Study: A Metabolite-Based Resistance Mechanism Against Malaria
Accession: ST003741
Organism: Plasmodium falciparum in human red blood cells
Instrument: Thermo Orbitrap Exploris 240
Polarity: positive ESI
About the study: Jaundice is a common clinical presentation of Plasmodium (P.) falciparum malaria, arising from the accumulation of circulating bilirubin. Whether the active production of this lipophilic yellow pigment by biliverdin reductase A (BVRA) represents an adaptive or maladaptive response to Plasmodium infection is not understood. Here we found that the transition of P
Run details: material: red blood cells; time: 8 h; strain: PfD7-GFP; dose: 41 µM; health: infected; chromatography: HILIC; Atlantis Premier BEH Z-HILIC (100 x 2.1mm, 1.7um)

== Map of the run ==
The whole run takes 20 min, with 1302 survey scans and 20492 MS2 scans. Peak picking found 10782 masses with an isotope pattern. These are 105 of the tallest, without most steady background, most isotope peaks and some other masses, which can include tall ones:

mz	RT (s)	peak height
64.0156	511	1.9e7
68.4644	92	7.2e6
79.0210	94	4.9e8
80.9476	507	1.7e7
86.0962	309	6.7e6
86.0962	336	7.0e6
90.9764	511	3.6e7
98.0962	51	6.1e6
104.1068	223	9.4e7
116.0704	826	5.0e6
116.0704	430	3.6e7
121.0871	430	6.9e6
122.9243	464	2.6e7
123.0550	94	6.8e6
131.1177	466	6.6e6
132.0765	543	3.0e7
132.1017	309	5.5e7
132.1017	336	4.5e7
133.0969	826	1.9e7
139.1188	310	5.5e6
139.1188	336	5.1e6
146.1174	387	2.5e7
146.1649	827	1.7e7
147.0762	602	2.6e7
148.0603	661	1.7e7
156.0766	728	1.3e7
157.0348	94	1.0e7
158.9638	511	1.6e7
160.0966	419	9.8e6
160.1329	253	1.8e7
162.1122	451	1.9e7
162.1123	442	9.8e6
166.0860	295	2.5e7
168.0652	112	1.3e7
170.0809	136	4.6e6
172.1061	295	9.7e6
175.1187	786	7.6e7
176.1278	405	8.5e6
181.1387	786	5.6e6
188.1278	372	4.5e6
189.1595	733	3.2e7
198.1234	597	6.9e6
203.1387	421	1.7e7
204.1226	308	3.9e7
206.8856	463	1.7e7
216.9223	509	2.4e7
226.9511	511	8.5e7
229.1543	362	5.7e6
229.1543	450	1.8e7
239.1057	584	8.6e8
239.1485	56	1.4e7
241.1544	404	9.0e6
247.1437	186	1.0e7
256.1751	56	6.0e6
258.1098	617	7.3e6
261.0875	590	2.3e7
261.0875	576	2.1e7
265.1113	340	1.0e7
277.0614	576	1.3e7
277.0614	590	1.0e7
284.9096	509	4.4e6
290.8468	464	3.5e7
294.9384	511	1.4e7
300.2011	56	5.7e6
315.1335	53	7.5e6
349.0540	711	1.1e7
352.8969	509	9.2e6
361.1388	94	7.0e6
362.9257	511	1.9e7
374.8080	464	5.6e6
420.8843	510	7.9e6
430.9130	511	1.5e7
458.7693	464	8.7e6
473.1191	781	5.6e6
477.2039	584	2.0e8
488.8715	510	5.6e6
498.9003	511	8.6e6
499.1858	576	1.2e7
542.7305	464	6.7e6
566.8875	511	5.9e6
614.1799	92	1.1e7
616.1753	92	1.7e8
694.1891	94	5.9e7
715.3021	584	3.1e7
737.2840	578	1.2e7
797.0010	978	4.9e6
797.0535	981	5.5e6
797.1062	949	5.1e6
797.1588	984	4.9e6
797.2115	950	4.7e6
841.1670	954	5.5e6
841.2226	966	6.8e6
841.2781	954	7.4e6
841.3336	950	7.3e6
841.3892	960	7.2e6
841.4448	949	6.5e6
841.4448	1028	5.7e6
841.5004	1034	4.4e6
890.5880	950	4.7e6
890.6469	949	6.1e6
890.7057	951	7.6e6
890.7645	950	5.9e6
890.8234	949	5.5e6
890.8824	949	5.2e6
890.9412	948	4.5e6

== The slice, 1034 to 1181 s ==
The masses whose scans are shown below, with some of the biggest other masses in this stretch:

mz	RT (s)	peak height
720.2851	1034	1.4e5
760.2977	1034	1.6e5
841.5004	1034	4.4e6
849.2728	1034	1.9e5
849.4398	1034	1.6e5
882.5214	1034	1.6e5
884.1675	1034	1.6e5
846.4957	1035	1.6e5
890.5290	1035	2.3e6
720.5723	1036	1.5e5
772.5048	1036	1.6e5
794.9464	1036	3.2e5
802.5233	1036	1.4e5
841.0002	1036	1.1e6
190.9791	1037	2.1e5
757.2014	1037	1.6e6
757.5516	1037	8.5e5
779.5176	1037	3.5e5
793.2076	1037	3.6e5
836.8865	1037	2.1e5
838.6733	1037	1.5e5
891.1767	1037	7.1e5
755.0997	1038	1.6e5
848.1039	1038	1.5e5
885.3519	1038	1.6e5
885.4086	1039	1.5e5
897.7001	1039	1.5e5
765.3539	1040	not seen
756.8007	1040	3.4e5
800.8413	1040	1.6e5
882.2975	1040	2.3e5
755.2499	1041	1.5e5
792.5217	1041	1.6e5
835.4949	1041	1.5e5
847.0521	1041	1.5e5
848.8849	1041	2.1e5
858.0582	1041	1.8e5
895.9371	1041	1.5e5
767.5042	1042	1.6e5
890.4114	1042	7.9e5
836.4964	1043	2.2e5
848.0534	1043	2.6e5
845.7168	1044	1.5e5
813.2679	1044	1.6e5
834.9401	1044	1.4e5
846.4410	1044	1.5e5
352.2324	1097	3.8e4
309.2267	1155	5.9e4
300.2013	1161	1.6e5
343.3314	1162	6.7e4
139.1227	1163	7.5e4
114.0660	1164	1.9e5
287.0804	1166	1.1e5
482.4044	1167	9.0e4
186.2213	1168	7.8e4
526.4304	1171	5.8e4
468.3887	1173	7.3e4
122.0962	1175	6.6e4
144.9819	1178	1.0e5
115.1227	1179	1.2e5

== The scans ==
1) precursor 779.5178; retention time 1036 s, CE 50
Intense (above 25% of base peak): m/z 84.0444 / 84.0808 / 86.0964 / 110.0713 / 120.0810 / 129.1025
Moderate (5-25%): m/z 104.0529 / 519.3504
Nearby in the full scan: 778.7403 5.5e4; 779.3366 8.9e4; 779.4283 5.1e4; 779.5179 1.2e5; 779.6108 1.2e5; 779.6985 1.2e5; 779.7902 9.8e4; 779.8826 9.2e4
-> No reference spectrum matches. No confident formula. Low-mass fragments fit 129.1025 C6H13N2O+, 120.0810 C8H10N+, 110.0713 C5H8N3+, 86.0964 C5H12N+, 84.0808 C5H10N+, 84.0444 C4H6NO+. Often a marker: 120.0810 (phenylalanine immonium), 110.0713 (histidine immonium), 86.0964 (leucine or isoleucine immonium); isomers are possible. The spectrum may be mixed.

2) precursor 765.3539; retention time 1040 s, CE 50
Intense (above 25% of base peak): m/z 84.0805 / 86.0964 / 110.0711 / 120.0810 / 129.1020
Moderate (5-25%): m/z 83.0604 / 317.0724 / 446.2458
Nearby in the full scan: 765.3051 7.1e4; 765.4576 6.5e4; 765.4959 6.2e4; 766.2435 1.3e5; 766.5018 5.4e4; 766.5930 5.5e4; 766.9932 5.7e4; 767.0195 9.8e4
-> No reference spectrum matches. No confident formula. Low-mass fragments fit 129.1020 C6H13N2O+, 120.0810 C8H10N+, 110.0711 C5H8N3+, 86.0964 C5H12N+, 84.0805 C5H10N+, 83.0604 C4H7N2+. Often a marker: 120.0810 (phenylalanine immonium), 110.0711 (histidine immonium), 86.0964 (leucine or isoleucine immonium); isomers are possible.

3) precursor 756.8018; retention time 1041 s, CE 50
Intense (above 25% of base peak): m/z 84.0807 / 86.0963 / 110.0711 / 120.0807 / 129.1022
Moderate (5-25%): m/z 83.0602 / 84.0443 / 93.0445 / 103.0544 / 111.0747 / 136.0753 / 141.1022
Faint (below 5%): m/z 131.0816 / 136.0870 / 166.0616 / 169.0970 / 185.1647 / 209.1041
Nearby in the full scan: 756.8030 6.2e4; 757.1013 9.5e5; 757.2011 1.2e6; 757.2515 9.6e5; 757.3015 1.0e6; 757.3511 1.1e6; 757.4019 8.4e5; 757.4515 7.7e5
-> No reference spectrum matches. No confident formula. Low-mass fragments fit 141.1022 C7H13N2O+, 136.0753 C8H10NO+, 129.1022 C6H13N2O+, 120.0807 C8H10N+, 110.0711 C5H8N3+, 103.0544 C8H7+, 93.0445 C5H5N2+, 86.0963 C5H12N+, 84.0807 C5H10N+, 84.0443 C4H6NO+, 83.0602 C4H7N2+. Often a marker: 120.0807 (phenylalanine immonium), 110.0711 (histidine immonium), 86.0963 (leucine or isoleucine immonium); isomers are possible. The spectrum may be mixed.

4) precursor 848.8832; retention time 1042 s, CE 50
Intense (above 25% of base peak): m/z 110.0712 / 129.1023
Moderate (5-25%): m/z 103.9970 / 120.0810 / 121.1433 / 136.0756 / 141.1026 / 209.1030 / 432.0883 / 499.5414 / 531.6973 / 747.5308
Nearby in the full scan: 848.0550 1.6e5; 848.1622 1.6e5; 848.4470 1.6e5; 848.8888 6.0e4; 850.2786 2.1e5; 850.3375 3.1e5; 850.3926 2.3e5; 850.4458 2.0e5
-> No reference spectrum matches. No confident formula. Low-mass fragments fit 141.1026 C7H13N2O+, 136.0756 C8H10NO+, 129.1023 C6H13N2O+, 120.0810 C8H10N+, 110.0712 C5H8N3+. Often a marker: 120.0810 (phenylalanine immonium), 110.0712 (histidine immonium); isomers are possible. The spectrum may be mixed.

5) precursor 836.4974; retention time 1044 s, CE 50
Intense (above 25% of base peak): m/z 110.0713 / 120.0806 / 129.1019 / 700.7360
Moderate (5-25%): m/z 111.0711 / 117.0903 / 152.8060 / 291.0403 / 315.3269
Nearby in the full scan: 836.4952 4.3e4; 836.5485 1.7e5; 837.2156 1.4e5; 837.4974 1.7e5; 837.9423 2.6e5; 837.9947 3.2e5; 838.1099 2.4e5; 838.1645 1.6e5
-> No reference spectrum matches. No confident formula. Low-mass fragments fit 129.1019 C6H13N2O+, 120.0806 C8H10N+, 110.0713 C5H8N3+. Often a marker: 120.0806 (phenylalanine immonium), 110.0713 (histidine immonium); isomers are possible. The spectrum may be mixed.

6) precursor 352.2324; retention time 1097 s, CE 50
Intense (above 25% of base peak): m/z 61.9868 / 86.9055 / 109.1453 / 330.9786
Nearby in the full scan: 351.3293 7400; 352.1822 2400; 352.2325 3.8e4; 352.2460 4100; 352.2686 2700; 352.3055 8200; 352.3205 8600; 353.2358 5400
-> Best ion formula, uncertain: C16H34NO7+. Much of the strong signal is not assigned to this ion.

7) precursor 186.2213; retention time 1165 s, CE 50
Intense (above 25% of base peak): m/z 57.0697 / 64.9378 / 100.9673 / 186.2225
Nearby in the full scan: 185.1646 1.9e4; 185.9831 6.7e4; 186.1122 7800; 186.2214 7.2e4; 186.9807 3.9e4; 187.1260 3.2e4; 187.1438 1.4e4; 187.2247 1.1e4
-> Ion formula C12H28N+; adduct and structure open. The spectrum may be mixed.

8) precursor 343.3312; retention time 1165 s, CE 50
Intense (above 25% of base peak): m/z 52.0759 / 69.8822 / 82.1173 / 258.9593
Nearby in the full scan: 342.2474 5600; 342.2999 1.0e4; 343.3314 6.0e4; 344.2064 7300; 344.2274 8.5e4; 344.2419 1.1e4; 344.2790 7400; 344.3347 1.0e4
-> Best ion formula, uncertain: C20H43N2O2+. Much of the strong signal is not assigned to this ion.

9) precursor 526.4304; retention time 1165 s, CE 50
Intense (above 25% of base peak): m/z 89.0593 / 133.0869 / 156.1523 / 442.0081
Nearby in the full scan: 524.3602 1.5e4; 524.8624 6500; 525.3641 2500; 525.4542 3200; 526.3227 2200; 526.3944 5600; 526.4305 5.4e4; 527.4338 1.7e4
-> Best ion formula, uncertain: C27H60NO8+.

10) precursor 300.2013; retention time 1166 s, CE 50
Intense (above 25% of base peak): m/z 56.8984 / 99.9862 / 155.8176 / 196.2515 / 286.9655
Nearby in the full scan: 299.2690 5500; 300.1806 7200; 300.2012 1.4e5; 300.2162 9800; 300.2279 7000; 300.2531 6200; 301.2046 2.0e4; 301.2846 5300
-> Ion formula C12H30NO7+; adduct and structure open. This scan alone may not settle the call. Much of the strong signal is not assigned to this ion.

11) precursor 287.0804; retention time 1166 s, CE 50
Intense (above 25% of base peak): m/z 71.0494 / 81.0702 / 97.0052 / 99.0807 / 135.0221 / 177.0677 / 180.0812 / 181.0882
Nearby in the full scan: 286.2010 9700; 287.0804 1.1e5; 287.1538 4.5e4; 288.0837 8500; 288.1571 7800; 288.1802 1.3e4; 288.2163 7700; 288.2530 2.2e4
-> Best ion formula, uncertain: C9H21O6P2+.
Annotated peaks:
  71.0494: C4H7O+
  81.0702: C6H9+
  97.0052: CH6O3P+
  99.0807: C6H11O+
  177.0677: C7H14O3P+
Possible structures for C9H20O6P2 [M+H]+ (probability):
  CCC1(COP(C)(=O)OC)COP(C)(=O)OC1 (26%)
  not listed (74%)

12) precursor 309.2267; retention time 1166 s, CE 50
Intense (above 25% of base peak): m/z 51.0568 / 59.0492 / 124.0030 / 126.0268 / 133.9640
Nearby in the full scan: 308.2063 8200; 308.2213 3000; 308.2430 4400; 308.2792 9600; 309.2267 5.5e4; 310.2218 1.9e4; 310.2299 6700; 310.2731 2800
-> Ion C15H33O6+, likely [M+H]+ of C15H32O6; structure open. Much of the strong signal is not assigned to this ion.

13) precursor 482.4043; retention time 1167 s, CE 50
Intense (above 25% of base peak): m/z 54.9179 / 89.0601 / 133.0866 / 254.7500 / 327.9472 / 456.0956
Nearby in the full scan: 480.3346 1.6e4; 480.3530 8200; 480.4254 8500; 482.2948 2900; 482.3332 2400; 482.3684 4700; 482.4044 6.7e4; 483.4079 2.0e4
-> Ion formula C25H56NO7+; adduct and structure open. This scan alone may not settle the call. Much of the strong signal is not assigned to this ion.

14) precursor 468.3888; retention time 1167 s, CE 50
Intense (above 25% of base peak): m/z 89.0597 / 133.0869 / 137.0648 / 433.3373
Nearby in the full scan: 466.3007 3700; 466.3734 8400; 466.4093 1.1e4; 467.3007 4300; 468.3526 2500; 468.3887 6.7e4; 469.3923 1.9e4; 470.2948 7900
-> Best ion formula, uncertain: C24H54NO7+. This scan alone may not settle the call.

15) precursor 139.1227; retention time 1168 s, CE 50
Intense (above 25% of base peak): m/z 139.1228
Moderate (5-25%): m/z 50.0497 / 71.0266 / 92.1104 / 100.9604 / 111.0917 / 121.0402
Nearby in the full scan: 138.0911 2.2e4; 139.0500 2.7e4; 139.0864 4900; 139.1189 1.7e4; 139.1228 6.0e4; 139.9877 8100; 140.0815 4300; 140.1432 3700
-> Ion formula C8H15N2+; adduct and structure open. This scan alone may not settle the call.

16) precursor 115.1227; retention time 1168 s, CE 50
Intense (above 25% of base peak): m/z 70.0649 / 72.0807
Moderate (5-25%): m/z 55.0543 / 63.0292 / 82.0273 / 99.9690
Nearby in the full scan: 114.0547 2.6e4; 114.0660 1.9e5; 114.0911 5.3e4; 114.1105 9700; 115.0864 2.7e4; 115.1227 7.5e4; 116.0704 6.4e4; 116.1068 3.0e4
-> Ion C6H15N2+, likely [M+H]+ of C6H14N2; structure open.
Annotated peaks:
  55.0543: C4H7+
  70.0649: C4H8N+
  72.0807: C4H10N+
Possible structures for C6H14N2 [M+H]+ (probability):
  2,4,5-trimethylimidazolidine, CC1NC(C)C(C)N1 (5%)
  2-methyl-1,3-diazepane, CC1NCCCCN1 (4%)
  N'-ethenylbutane-1,4-diamine, C=CNCCCCN (4%)
  2-(aziridin-1-yl)-2-methylpropan-1-amine, CC(C)(CN)N1CC1 (3%)
  not listed (84%)

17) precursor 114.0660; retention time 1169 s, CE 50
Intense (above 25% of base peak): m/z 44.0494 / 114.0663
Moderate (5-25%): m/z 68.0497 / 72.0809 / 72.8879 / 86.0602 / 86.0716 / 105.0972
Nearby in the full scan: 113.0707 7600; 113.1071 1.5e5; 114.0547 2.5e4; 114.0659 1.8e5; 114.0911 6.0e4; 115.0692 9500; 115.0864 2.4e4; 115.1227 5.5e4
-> Likely Creatinine, CN1CC(=O)NC1=N (C4H7N3O, [M+H]+). Class: Carboxylic acids and derivatives.
Annotated peaks:
  44.0494: C2H6N+
  86.0716: C3H8N3+
  114.0663: C4H8N3O+ (precursor)
Possible structures for C4H7N3O [M+H]+ (probability):
  Creatinine, CN1CC(=O)NC1=N (86%)
  not listed (14%)

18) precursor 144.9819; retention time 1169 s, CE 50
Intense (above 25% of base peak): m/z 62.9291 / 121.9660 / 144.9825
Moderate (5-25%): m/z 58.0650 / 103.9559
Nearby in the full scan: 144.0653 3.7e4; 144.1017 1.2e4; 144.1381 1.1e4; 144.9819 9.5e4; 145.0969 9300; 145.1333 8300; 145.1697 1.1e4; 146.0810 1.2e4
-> Likely inorganic or metal-containing ion. This scan alone may not settle the call.

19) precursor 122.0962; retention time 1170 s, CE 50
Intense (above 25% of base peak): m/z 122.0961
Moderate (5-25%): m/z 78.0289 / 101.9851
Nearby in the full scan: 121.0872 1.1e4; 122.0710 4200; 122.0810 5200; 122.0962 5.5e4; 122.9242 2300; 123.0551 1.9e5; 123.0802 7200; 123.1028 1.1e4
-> Best ion formula, uncertain: C8H12N+. This ion alone may not settle the call.

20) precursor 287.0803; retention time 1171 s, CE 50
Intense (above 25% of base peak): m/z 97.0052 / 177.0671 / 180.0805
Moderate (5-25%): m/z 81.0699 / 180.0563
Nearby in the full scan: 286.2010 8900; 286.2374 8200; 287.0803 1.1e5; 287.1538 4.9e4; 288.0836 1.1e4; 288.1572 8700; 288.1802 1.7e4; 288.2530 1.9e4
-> Ion C9H21O6P2+, likely [M+H]+ of C9H20O6P2; structure open.
Annotated peaks:
  81.0699: C6H9+
  97.0052: CH6O3P+
  177.0671: C7H14O3P+
Possible structures for C9H20O6P2 [M+H]+ (probability):
  CCC1(COP(C)(=O)OC)COP(C)(=O)OC1 (31%)
  not listed (69%)

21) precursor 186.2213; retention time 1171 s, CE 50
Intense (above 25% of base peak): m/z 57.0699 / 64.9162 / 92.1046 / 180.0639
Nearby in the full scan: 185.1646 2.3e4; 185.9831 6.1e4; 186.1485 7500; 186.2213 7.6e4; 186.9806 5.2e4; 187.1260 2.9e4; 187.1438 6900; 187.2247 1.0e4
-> Ion formula C12H28N+; adduct and structure open. Much of the strong signal is not assigned to this ion. The spectrum may be mixed.

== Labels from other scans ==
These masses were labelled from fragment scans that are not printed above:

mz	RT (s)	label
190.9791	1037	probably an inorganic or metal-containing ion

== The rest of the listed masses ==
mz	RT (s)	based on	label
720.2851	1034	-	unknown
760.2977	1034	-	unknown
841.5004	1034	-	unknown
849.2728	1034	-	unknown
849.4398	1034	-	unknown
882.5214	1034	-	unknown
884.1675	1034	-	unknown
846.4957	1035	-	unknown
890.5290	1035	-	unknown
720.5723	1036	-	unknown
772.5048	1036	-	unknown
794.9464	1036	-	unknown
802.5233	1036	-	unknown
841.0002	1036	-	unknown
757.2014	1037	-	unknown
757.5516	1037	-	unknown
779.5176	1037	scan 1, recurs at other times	unknown (perhaps background, or a peak's tail)
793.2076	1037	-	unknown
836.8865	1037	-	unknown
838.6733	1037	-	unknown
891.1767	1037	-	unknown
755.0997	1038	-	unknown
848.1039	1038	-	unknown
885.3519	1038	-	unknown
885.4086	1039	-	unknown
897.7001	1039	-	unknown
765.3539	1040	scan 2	unknown
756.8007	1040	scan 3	unknown
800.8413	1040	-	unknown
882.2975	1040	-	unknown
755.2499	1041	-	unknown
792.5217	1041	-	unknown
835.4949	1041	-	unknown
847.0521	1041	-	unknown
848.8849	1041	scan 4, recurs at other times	unknown (perhaps background, or a peak's tail)
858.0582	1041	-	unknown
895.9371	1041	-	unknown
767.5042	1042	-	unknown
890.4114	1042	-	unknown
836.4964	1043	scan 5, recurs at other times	unknown (perhaps background, or a peak's tail)
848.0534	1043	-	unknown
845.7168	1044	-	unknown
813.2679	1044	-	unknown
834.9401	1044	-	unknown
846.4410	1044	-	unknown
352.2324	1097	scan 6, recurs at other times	tentatively C16H34NO7+ (the spectrum may be mixed) (perhaps background, or a peak's tail)
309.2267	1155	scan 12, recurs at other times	probably C15H32O6 [M+H]+ (the spectrum may be mixed) (perhaps background, or a peak's tail)
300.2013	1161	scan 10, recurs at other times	probably C12H30NO7+ (the spectrum may be mixed) (perhaps background, or a peak's tail)
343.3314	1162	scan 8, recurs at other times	tentatively C20H43N2O2+ (the spectrum may be mixed) (perhaps background, or a peak's tail)
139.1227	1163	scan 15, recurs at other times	probably C8H15N2+ (perhaps background, or a peak's tail)
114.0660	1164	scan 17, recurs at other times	likely Creatinine, C4H7N3O [M+H]+ (perhaps background, or a peak's tail)
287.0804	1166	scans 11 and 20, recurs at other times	probably C9H20O6P2 [M+H]+ (perhaps background, or a peak's tail)
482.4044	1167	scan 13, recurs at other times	probably C25H56NO7+ (the spectrum may be mixed) (perhaps background, or a peak's tail)
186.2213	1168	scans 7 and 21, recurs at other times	probably C12H28N+ (the spectrum may be mixed) (perhaps background, or a peak's tail)
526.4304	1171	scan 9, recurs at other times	tentatively C27H60NO8+ (perhaps background, or a peak's tail)
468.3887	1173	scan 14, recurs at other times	tentatively C24H54NO7+ (perhaps background, or a peak's tail)
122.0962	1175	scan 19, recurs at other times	tentatively C8H12N+ (perhaps background, or a peak's tail)
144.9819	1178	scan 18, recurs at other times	probably an inorganic or metal-containing ion (perhaps background, or a peak's tail)
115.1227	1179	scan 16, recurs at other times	probably C6H14N2 [M+H]+ (perhaps background, or a peak's tail)